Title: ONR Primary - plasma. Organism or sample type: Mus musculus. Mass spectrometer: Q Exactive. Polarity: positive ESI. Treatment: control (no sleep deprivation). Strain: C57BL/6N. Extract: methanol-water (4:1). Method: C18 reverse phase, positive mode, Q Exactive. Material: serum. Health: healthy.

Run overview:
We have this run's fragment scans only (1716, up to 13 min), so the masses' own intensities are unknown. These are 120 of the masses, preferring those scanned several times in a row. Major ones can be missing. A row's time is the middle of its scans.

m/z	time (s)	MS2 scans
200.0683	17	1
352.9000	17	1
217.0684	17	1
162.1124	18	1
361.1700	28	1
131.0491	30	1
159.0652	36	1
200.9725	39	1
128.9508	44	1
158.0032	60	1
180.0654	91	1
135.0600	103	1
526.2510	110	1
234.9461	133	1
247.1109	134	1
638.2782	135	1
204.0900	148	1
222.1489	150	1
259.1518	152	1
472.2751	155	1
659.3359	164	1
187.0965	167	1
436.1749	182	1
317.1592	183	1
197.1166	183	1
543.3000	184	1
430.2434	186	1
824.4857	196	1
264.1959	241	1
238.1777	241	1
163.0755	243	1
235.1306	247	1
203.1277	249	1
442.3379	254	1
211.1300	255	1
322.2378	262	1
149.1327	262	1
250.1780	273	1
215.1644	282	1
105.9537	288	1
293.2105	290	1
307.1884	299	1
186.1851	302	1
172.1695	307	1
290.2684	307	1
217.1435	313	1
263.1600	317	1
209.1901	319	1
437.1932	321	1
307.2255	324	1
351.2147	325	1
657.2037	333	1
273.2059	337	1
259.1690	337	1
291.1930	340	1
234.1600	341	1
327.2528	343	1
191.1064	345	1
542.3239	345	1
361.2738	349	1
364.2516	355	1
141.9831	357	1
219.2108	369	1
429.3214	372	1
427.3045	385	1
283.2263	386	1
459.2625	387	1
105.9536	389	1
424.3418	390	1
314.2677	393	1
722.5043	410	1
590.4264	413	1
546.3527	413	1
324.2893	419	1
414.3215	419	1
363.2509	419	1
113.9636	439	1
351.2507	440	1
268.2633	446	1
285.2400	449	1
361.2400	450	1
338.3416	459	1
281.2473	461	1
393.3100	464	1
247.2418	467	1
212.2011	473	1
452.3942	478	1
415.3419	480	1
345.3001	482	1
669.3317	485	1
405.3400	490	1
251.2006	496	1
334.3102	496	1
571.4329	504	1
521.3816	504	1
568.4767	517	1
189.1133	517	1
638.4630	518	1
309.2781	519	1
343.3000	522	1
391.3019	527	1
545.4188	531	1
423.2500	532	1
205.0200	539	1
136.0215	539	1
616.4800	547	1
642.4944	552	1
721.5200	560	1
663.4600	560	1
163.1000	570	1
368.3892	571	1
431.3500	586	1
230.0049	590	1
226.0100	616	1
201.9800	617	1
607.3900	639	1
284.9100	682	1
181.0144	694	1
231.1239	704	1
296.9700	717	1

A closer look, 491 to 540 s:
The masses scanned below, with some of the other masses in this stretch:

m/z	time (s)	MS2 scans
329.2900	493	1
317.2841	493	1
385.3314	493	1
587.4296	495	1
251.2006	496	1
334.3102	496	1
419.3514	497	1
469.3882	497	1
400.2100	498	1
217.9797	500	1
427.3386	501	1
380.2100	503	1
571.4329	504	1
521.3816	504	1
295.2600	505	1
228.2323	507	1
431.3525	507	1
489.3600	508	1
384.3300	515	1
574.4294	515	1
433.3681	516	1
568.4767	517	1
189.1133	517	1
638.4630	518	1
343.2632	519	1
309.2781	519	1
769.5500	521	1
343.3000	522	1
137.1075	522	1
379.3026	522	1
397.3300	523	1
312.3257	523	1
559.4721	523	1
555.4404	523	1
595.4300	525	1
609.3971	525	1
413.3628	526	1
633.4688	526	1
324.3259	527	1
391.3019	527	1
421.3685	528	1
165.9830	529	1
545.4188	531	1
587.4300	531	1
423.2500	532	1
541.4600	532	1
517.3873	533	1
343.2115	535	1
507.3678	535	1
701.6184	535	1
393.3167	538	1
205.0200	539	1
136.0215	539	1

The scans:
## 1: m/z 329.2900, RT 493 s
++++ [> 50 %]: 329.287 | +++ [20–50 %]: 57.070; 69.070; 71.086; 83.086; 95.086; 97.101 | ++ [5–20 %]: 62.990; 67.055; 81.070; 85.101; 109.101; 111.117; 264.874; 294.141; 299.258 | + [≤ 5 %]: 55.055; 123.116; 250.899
Small ions: 123.116 C9H15+, 111.117 C8H15+, 109.101 C8H13+, 97.101 C7H13+, 95.086 C7H11+, 85.101 C6H13+, 83.086 C6H11+, 81.070 C6H9+, 71.086 C5H11+, 69.070 C5H9+, 67.055 C5H7+, 57.070 C4H9+. Tentative formulas, best first: C17H37N4O2+ 0.09. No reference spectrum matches.

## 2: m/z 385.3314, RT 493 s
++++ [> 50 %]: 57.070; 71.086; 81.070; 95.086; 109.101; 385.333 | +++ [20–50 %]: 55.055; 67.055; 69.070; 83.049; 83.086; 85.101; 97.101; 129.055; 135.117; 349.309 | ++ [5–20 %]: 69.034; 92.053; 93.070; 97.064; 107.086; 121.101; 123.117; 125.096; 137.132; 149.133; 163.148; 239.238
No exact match. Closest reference: MG 18:0 ([M+H]+ 359.3156), shifted by +26.0157 (+C2H2). Likely C23H44O4, observed as [M+H]+. Reads as C2H2 more (two carbons and a double bond). Treat the relationship as a lead only.
Peaks:
55.055 C4H7+
57.070 C4H9+
67.055 C5H7+
69.070 C5H9+
71.086 C5H11+
81.070 C6H9+
83.049 C5H7O+
83.086 C6H11+
85.101 C6H13+
93.070 C7H9+
95.086 C7H11+
97.064 C6H9O+
97.101 C7H13+
107.086 C8H11+
109.101 C8H13+
121.101 C9H13+
123.117 C9H15+
135.117 C10H15+
137.132 C10H17+
149.133 C11H17+
163.148 C12H19+
385.333 C23H45O4+ precursor

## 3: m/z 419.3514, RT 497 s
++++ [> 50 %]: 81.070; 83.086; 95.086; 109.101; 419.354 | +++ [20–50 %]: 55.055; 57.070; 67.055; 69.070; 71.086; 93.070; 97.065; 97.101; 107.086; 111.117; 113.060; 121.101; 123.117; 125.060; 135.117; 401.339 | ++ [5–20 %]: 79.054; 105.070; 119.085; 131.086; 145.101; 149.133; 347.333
Composition C27H47O3+; not identified further. (p = 0.99).
Peaks:
55.055 C4H7+
57.070 C4H9+
67.055 C5H7+
69.070 C5H9+
71.086 C5H11+
79.054 C6H7+
81.070 C6H9+
83.086 C6H11+
93.070 C7H9+
95.086 C7H11+
97.065 C6H9O+
97.101 C7H13+
105.070 C8H9+
107.086 C8H11+
109.101 C8H13+
111.117 C8H15+
113.060 C6H9O2+
119.085 C9H11+
121.101 C9H13+
123.117 C9H15+
125.060 C7H9O2+
131.086 C10H11+
135.117 C10H15+
145.101 C11H13+
149.133 C11H17+
419.354 C27H47O3+ precursor

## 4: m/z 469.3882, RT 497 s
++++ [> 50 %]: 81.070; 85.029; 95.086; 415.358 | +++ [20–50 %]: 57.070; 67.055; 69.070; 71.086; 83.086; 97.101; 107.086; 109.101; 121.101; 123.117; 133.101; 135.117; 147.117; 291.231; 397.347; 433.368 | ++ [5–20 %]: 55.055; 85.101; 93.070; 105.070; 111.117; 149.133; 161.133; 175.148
C28H53O5+ fits the precursor's mass; [M+H]+ of C28H52O5. Structure not assigned.
Peaks:
55.055 C4H7+
57.070 C4H9+
67.055 C5H7+
69.070 C5H9+
71.086 C5H11+
81.070 C6H9+
83.086 C6H11+
85.029 C4H5O2+
85.101 C6H13+
93.070 C7H9+
95.086 C7H11+
97.101 C7H13+
105.070 C8H9+
107.086 C8H11+
109.101 C8H13+
111.117 C8H15+
121.101 C9H13+
123.117 C9H15+
133.101 C10H13+
135.117 C10H15+
147.117 C11H15+
149.133 C11H17+
161.133 C12H17+
175.148 C13H19+
397.347 C28H45O+
415.358 C28H47O2+ (3 H2O lost)
433.368 C28H49O3+ (2 H2O lost)

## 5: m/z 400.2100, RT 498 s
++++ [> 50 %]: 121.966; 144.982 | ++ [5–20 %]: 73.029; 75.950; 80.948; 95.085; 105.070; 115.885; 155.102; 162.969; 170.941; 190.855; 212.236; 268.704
Small ions: 105.070 C8H9+, 95.085 C7H11+, 73.029 C3H5O2+. No confident formula. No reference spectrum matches.

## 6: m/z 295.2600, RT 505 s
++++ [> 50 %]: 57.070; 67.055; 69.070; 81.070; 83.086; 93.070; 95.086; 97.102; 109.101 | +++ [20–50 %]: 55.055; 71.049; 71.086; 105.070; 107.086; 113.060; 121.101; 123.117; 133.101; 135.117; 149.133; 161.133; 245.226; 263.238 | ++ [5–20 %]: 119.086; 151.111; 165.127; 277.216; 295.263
Small ions: 95.086 C7H11+, 93.070 C7H9+, 83.086 C6H11+, 81.070 C6H9+, 71.086 C5H11+, 71.049 C4H7O+, 69.070 C5H9+, 67.055 C5H7+, 57.070 C4H9+, 55.055 C4H7+. No confident formula. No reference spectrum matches.

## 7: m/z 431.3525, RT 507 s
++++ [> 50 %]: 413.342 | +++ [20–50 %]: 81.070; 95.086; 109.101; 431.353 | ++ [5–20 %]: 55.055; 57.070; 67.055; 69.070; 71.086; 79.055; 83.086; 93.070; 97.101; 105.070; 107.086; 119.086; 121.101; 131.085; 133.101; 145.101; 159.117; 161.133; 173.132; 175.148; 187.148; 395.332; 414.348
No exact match. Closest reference: ergocalciferol, C=C1CCC(O)CC1=CC=C1CCCC2(C)C1CCC2C(C)C=CC(C)C(C)C ([M+H]+ 397.3465), shifted by +34.0055 (+H2O2). So [M+H]+ of C28H46O3. Probably two hydroxyls across a double bond; the site is not known. The formula is firmer than the structure.
Peaks:
55.055 C4H7+
57.070 C4H9+
67.055 C5H7+
69.070 C5H9+
71.086 C5H11+
79.055 C6H7+
81.070 C6H9+
83.086 C6H11+
93.070 C7H9+
95.086 C7H11+
97.101 C7H13+
105.070 C8H9+
107.086 C8H11+
109.101 C8H13+
119.086 C9H11+
121.101 C9H13+
131.085 C10H11+
133.101 C10H13+
145.101 C11H13+
159.117 C12H15+
161.133 C12H17+
173.132 C13H17+
175.148 C13H19+
187.148 C14H19+
413.342 C28H45O2+ (H2O lost)
431.353 C28H47O3+ precursor

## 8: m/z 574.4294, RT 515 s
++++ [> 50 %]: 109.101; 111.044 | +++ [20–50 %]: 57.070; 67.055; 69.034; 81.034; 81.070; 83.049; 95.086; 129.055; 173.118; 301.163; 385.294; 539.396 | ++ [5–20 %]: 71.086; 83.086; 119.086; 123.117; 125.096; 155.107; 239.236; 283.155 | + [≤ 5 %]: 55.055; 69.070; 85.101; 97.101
Likely formula C31H56O8 ([M+NH4]+, ion C31H60NO8+). (p = 0.99).
Peaks:
55.055 C4H7+
57.070 C4H9+
67.055 C5H7+
69.034 C4H5O+
69.070 C5H9+
71.086 C5H11+
81.034 C5H5O+
81.070 C6H9+
83.049 C5H7O+
83.086 C6H11+
85.101 C6H13+
95.086 C7H11+
97.101 C7H13+
109.101 C8H13+
111.044 C6H7O2+
119.086 C9H11+
123.117 C9H15+
125.096 C8H13O+
129.055 C6H9O3+
155.107 C9H15O2+
173.118 C9H17O3+
239.236 C16H31O+
283.155 C15H23O5+
385.294 C22H41O5+
539.396 C31H55O7+ (H2O + NH3 lost)

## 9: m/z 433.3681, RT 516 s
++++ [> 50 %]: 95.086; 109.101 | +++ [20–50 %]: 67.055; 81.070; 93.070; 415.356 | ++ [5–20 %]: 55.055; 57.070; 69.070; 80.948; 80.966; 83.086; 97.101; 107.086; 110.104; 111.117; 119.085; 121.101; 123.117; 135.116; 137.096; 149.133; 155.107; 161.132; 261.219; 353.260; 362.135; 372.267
Composition C28H49O3+; not identified further. (p = 0.99).
Peaks:
55.055 C4H7+
57.070 C4H9+
67.055 C5H7+
69.070 C5H9+
81.070 C6H9+
83.086 C6H11+
93.070 C7H9+
95.086 C7H11+
97.101 C7H13+
107.086 C8H11+
109.101 C8H13+
111.117 C8H15+
119.085 C9H11+
121.101 C9H13+
123.117 C9H15+
135.116 C10H15+
137.096 C9H13O+
149.133 C11H17+
155.107 C9H15O2+
161.132 C12H17+
415.356 C28H47O2+ (H2O lost)

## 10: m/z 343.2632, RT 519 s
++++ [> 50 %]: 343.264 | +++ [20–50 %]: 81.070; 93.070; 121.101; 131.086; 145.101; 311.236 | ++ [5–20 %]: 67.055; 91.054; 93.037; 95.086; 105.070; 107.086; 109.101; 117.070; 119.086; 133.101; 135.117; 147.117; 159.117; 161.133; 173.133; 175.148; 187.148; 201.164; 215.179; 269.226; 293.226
Composition C23H35O2+; not identified further. (p = 1.00). Likely class: Fatty Acyls.
Peaks:
67.055 C5H7+
81.070 C6H9+
91.054 C7H7+
93.070 C7H9+
95.086 C7H11+
105.070 C8H9+
107.086 C8H11+
109.101 C8H13+
117.070 C9H9+
119.086 C9H11+
121.101 C9H13+
131.086 C10H11+
133.101 C10H13+
135.117 C10H15+
145.101 C11H13+
147.117 C11H15+
159.117 C12H15+
161.133 C12H17+
173.133 C13H17+
175.148 C13H19+
187.148 C14H19+
201.164 C15H21+
215.179 C16H23+
269.226 C20H29+ (C3H6O2 lost)
293.226 C22H29+
311.236 C22H31O+ (CH4O lost)
343.264 C23H35O2+ precursor

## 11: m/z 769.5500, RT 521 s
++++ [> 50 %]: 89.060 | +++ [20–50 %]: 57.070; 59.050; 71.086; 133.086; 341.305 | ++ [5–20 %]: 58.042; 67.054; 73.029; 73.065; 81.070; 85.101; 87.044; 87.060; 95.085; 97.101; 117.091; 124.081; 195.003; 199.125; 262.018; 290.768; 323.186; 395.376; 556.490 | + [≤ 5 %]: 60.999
Small ions: 133.086 C6H13O3+, 97.101 C7H13+, 95.085 C7H11+, 89.060 C4H9O2+, 87.044 C4H7O2+, 85.101 C6H13+, 81.070 C6H9+, 73.065 C4H9O+, 73.029 C3H5O2+, 71.086 C5H11+, 67.054 C5H7+, 59.050 C3H7O+, 57.070 C4H9+. No confident formula. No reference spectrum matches.

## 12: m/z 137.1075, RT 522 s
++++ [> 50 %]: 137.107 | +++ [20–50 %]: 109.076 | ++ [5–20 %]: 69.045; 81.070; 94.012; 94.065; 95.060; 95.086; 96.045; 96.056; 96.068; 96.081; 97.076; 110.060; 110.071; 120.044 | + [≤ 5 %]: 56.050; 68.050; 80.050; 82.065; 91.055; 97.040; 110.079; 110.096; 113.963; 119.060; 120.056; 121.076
Composition C8H13N2+; not identified further. (p = 0.98).
Peaks:
56.050 C3H6N+ (C5H7N lost)
68.050 C4H6N+ (C4H7N lost)
69.045 C3H5N2+ (C5H8 lost)
80.050 C5H6N+ (C3H7N lost)
81.070 C6H9+ (C2H4N2 lost)
82.065 C5H8N+ (C3H5N lost)
91.055 C7H7+ (CH6N2 lost)
94.065 C6H8N+ (C2H5N lost)
95.060 C5H7N2+ (C3H6 lost)
95.086 C7H11+ (CH2N2 lost)
96.081 C6H10N+ (C2H3N lost)
97.076 C5H9N2+ (C3H4 lost)
109.076 C6H9N2+ (C2H4 lost)
110.096 C7H12N+ (HCN lost)
121.076 C7H9N2+ (CH4 lost)
137.107 C8H13N2+ precursor
Candidates for C8H12N2 [M+H]+, with the chance of each:
2-ethyl-3,5-dimethylpyrazine, CCc1ncc(C)nc1C 0.07
2,3,5,6-Tetramethylpyrazine, Cc1nc(C)c(C)nc1C 0.06
3-Ethyl-2,5-dimethylpyrazine, CCc1nc(C)cnc1C 0.06
2-Isopropyl-5-methylpyrazine, Cc1cnc(C(C)C)cn1 0.04
5-Ethyl-2,3-dimethylpyrazine, CCc1cnc(C)c(C)n1 0.03
other 0.74

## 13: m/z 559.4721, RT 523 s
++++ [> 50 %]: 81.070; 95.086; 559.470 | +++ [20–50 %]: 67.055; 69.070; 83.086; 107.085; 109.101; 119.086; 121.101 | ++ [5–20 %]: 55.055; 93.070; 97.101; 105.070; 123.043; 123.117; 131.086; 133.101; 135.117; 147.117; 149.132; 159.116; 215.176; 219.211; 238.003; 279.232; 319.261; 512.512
Best ion formula, uncertain: C36H63O4+. This ion alone may not settle the call. (p = 0.62).
Peaks:
55.055 C4H7+
67.055 C5H7+
69.070 C5H9+
81.070 C6H9+
83.086 C6H11+
93.070 C7H9+
95.086 C7H11+
97.101 C7H13+
105.070 C8H9+
107.085 C8H11+
109.101 C8H13+
119.086 C9H11+
121.101 C9H13+
123.117 C9H15+
131.086 C10H11+
133.101 C10H13+
135.117 C10H15+
147.117 C11H15+
149.132 C11H17+
159.116 C12H15+
219.211 C16H27+
279.232 C18H31O2+
559.470 C36H63O4+ precursor

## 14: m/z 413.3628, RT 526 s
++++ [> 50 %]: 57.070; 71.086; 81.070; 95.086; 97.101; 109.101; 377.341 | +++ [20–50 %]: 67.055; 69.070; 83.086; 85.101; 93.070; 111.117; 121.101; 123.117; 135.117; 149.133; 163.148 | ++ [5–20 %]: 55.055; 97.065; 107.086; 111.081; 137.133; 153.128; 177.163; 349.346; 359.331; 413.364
Likely formula C25H48O4 ([M+H]+, ion C25H49O4+). (p = 0.99). Likely class: Fatty Acyls.
Peaks:
55.055 C4H7+
57.070 C4H9+
67.055 C5H7+
69.070 C5H9+
71.086 C5H11+
81.070 C6H9+
83.086 C6H11+
85.101 C6H13+
93.070 C7H9+
95.086 C7H11+
97.065 C6H9O+
97.101 C7H13+
107.086 C8H11+
109.101 C8H13+
111.081 C7H11O+
111.117 C8H15+
121.101 C9H13+
123.117 C9H15+
135.117 C10H15+
137.133 C10H17+
149.133 C11H17+
153.128 C10H17O+
163.148 C12H19+
177.163 C13H21+
349.346 C24H45O+ (CH2O2 + H2O lost)
359.331 C25H43O+ (3 H2O lost)
377.341 C25H45O2+ (2 H2O lost)
413.364 C25H49O4+ precursor
Candidates for C25H48O4 [M+H]+, with the chance of each:
Pentacosanedioic acid, O=C(O)CCCCCCCCCCCCCCCCCCCCCCCC(=O)O 0.44
2,2,4-tri(propan-2-yl)hexadecanedioic acid, CC(C)C(CCCCCCCCCCCC(=O)O)CC(C(=O)O)(C(C)C)C(C)C 0.03
other 0.53

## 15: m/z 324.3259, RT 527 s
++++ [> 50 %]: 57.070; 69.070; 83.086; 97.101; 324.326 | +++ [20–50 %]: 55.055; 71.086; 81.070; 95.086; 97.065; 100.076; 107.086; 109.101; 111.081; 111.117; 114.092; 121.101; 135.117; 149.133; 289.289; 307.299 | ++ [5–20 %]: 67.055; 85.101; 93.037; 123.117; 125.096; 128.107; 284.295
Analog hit: FA 22:1 amide | [M+H]+ | delta -14.0157 | -CH2. That gives C21H41NO ([M+H]+). Most simply one CH2 fewer (demethylated form or lower homolog), position undetermined.
Peaks:
55.055 C4H7+
57.070 C4H9+
67.055 C5H7+
69.070 C5H9+
71.086 C5H11+
81.070 C6H9+
83.086 C6H11+
85.101 C6H13+
95.086 C7H11+
97.065 C6H9O+
97.101 C7H13+
100.076 C5H10NO+
107.086 C8H11+
109.101 C8H13+
111.081 C7H11O+
111.117 C8H15+
114.092 C6H12NO+
121.101 C9H13+
123.117 C9H15+
125.096 C8H13O+
128.107 C7H14NO+
135.117 C10H15+
149.133 C11H17+
289.289 C21H37+ (H2O + NH3 lost)
307.299 C21H39O+ (NH3 lost)
324.326 C21H42NO+ precursor

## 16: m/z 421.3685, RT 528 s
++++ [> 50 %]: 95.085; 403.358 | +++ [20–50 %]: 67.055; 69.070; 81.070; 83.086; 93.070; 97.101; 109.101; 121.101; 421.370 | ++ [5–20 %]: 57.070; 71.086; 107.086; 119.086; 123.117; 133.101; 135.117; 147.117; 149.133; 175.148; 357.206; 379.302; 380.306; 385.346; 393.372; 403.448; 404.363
Composition C27H49O3+; not identified further. (p = 0.99).
Peaks:
57.070 C4H9+
67.055 C5H7+
69.070 C5H9+
71.086 C5H11+
81.070 C6H9+
83.086 C6H11+
93.070 C7H9+
95.085 C7H11+
97.101 C7H13+
107.086 C8H11+
109.101 C8H13+
119.086 C9H11+
121.101 C9H13+
123.117 C9H15+
133.101 C10H13+
135.117 C10H15+
147.117 C11H15+
149.133 C11H17+
175.148 C13H19+
385.346 C27H45O+ (2 H2O lost)
393.372 C26H49O2+ (CO lost)
403.358 C27H47O2+ (H2O lost)
421.370 C27H49O3+ precursor

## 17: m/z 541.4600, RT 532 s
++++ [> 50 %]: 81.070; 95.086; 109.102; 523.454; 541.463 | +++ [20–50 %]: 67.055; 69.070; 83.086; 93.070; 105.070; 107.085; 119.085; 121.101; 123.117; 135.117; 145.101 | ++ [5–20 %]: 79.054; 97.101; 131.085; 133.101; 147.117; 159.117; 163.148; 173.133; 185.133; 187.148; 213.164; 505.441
Composition C36H61O3+; not identified further. (p = 0.99).
Peaks:
67.055 C5H7+
69.070 C5H9+
79.054 C6H7+
81.070 C6H9+
83.086 C6H11+
93.070 C7H9+
95.086 C7H11+
97.101 C7H13+
105.070 C8H9+
107.085 C8H11+
109.102 C8H13+
119.085 C9H11+
121.101 C9H13+
123.117 C9H15+
131.085 C10H11+
133.101 C10H13+
135.117 C10H15+
145.101 C11H13+
147.117 C11H15+
159.117 C12H15+
163.148 C12H19+
173.133 C13H17+
185.133 C14H17+
187.148 C14H19+
213.164 C16H21+
505.441 C36H57O+ (2 H2O lost)
523.454 C36H59O2+ (H2O lost)
541.463 C36H61O3+ precursor

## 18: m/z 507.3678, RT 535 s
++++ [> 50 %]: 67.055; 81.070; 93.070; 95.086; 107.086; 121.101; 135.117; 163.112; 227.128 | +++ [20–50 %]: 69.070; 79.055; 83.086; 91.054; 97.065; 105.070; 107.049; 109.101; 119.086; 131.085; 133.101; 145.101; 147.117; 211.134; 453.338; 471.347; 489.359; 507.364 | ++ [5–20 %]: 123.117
Composition C30H51O6+; not identified further. (p = 0.99).
Peaks:
67.055 C5H7+
69.070 C5H9+
79.055 C6H7+
81.070 C6H9+
83.086 C6H11+
91.054 C7H7+
93.070 C7H9+
95.086 C7H11+
97.065 C6H9O+
105.070 C8H9+
107.049 C7H7O+
107.086 C8H11+
109.101 C8H13+
119.086 C9H11+
121.101 C9H13+
123.117 C9H15+
131.085 C10H11+
133.101 C10H13+
135.117 C10H15+
145.101 C11H13+
147.117 C11H15+
163.112 C11H15O+
211.134 C12H19O3+
227.128 C12H19O4+
453.338 C30H45O3+ (3 H2O lost)
471.347 C30H47O4+ (2 H2O lost)
489.359 C30H49O5+ (H2O lost)
507.364 C30H51O6+ precursor

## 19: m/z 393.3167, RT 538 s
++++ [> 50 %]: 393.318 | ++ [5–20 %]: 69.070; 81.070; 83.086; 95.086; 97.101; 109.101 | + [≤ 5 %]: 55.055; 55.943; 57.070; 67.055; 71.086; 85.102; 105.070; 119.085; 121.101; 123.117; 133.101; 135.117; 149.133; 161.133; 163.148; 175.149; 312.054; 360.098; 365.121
Small ions: 163.148 C12H19+, 161.133 C12H17+, 149.133 C11H17+, 135.117 C10H15+, 123.117 C9H15+, 121.101 C9H13+, 119.085 C9H11+, 109.101 C8H13+, 105.070 C8H9+, 97.101 C7H13+, 95.086 C7H11+, 85.102 C6H13+, 83.086 C6H11+, 81.070 C6H9+, 71.086 C5H11+, 69.070 C5H9+, 67.055 C5H7+, 57.070 C4H9+, 55.055 C4H7+. Tentative formulas, best first: C28H41O+ 0.47. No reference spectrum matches.

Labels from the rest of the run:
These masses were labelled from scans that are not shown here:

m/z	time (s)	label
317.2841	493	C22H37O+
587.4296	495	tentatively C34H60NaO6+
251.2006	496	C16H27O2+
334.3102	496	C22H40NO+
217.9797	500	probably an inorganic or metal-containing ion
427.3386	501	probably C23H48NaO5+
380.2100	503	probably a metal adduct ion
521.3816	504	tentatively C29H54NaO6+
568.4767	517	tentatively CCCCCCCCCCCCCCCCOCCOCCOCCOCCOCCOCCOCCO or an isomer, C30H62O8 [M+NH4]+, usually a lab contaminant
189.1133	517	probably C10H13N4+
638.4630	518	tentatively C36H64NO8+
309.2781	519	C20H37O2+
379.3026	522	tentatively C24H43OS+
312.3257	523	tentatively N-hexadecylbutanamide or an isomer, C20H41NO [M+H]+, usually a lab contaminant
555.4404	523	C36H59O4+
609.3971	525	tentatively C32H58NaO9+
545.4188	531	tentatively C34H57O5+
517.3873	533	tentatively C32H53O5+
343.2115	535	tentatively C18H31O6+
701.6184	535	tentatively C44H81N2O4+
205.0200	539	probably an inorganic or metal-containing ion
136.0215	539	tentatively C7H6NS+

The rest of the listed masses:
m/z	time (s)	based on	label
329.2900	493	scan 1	no label
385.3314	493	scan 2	probably C23H44O4 [M+H]+
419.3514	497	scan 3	C27H47O3+
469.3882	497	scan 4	probably C28H52O5 [M+H]+
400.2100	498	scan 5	no label
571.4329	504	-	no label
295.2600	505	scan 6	no label
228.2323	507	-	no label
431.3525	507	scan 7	probably C28H46O3 [M+H]+
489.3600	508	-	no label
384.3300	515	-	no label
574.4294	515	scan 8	probably C31H56O8 [M+NH4]+
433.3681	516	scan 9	C28H49O3+
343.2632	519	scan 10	C23H35O2+
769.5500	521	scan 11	no label
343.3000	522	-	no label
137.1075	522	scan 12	C8H13N2+
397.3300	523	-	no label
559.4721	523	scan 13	tentatively C36H63O4+
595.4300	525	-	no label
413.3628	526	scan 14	probably C25H48O4 [M+H]+
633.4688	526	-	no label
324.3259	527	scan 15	probably C21H41NO [M+H]+
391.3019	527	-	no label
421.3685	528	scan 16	C27H49O3+
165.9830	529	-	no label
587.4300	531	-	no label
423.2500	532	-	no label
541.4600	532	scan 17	C36H61O3+
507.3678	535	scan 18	C30H51O6+
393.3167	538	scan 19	no label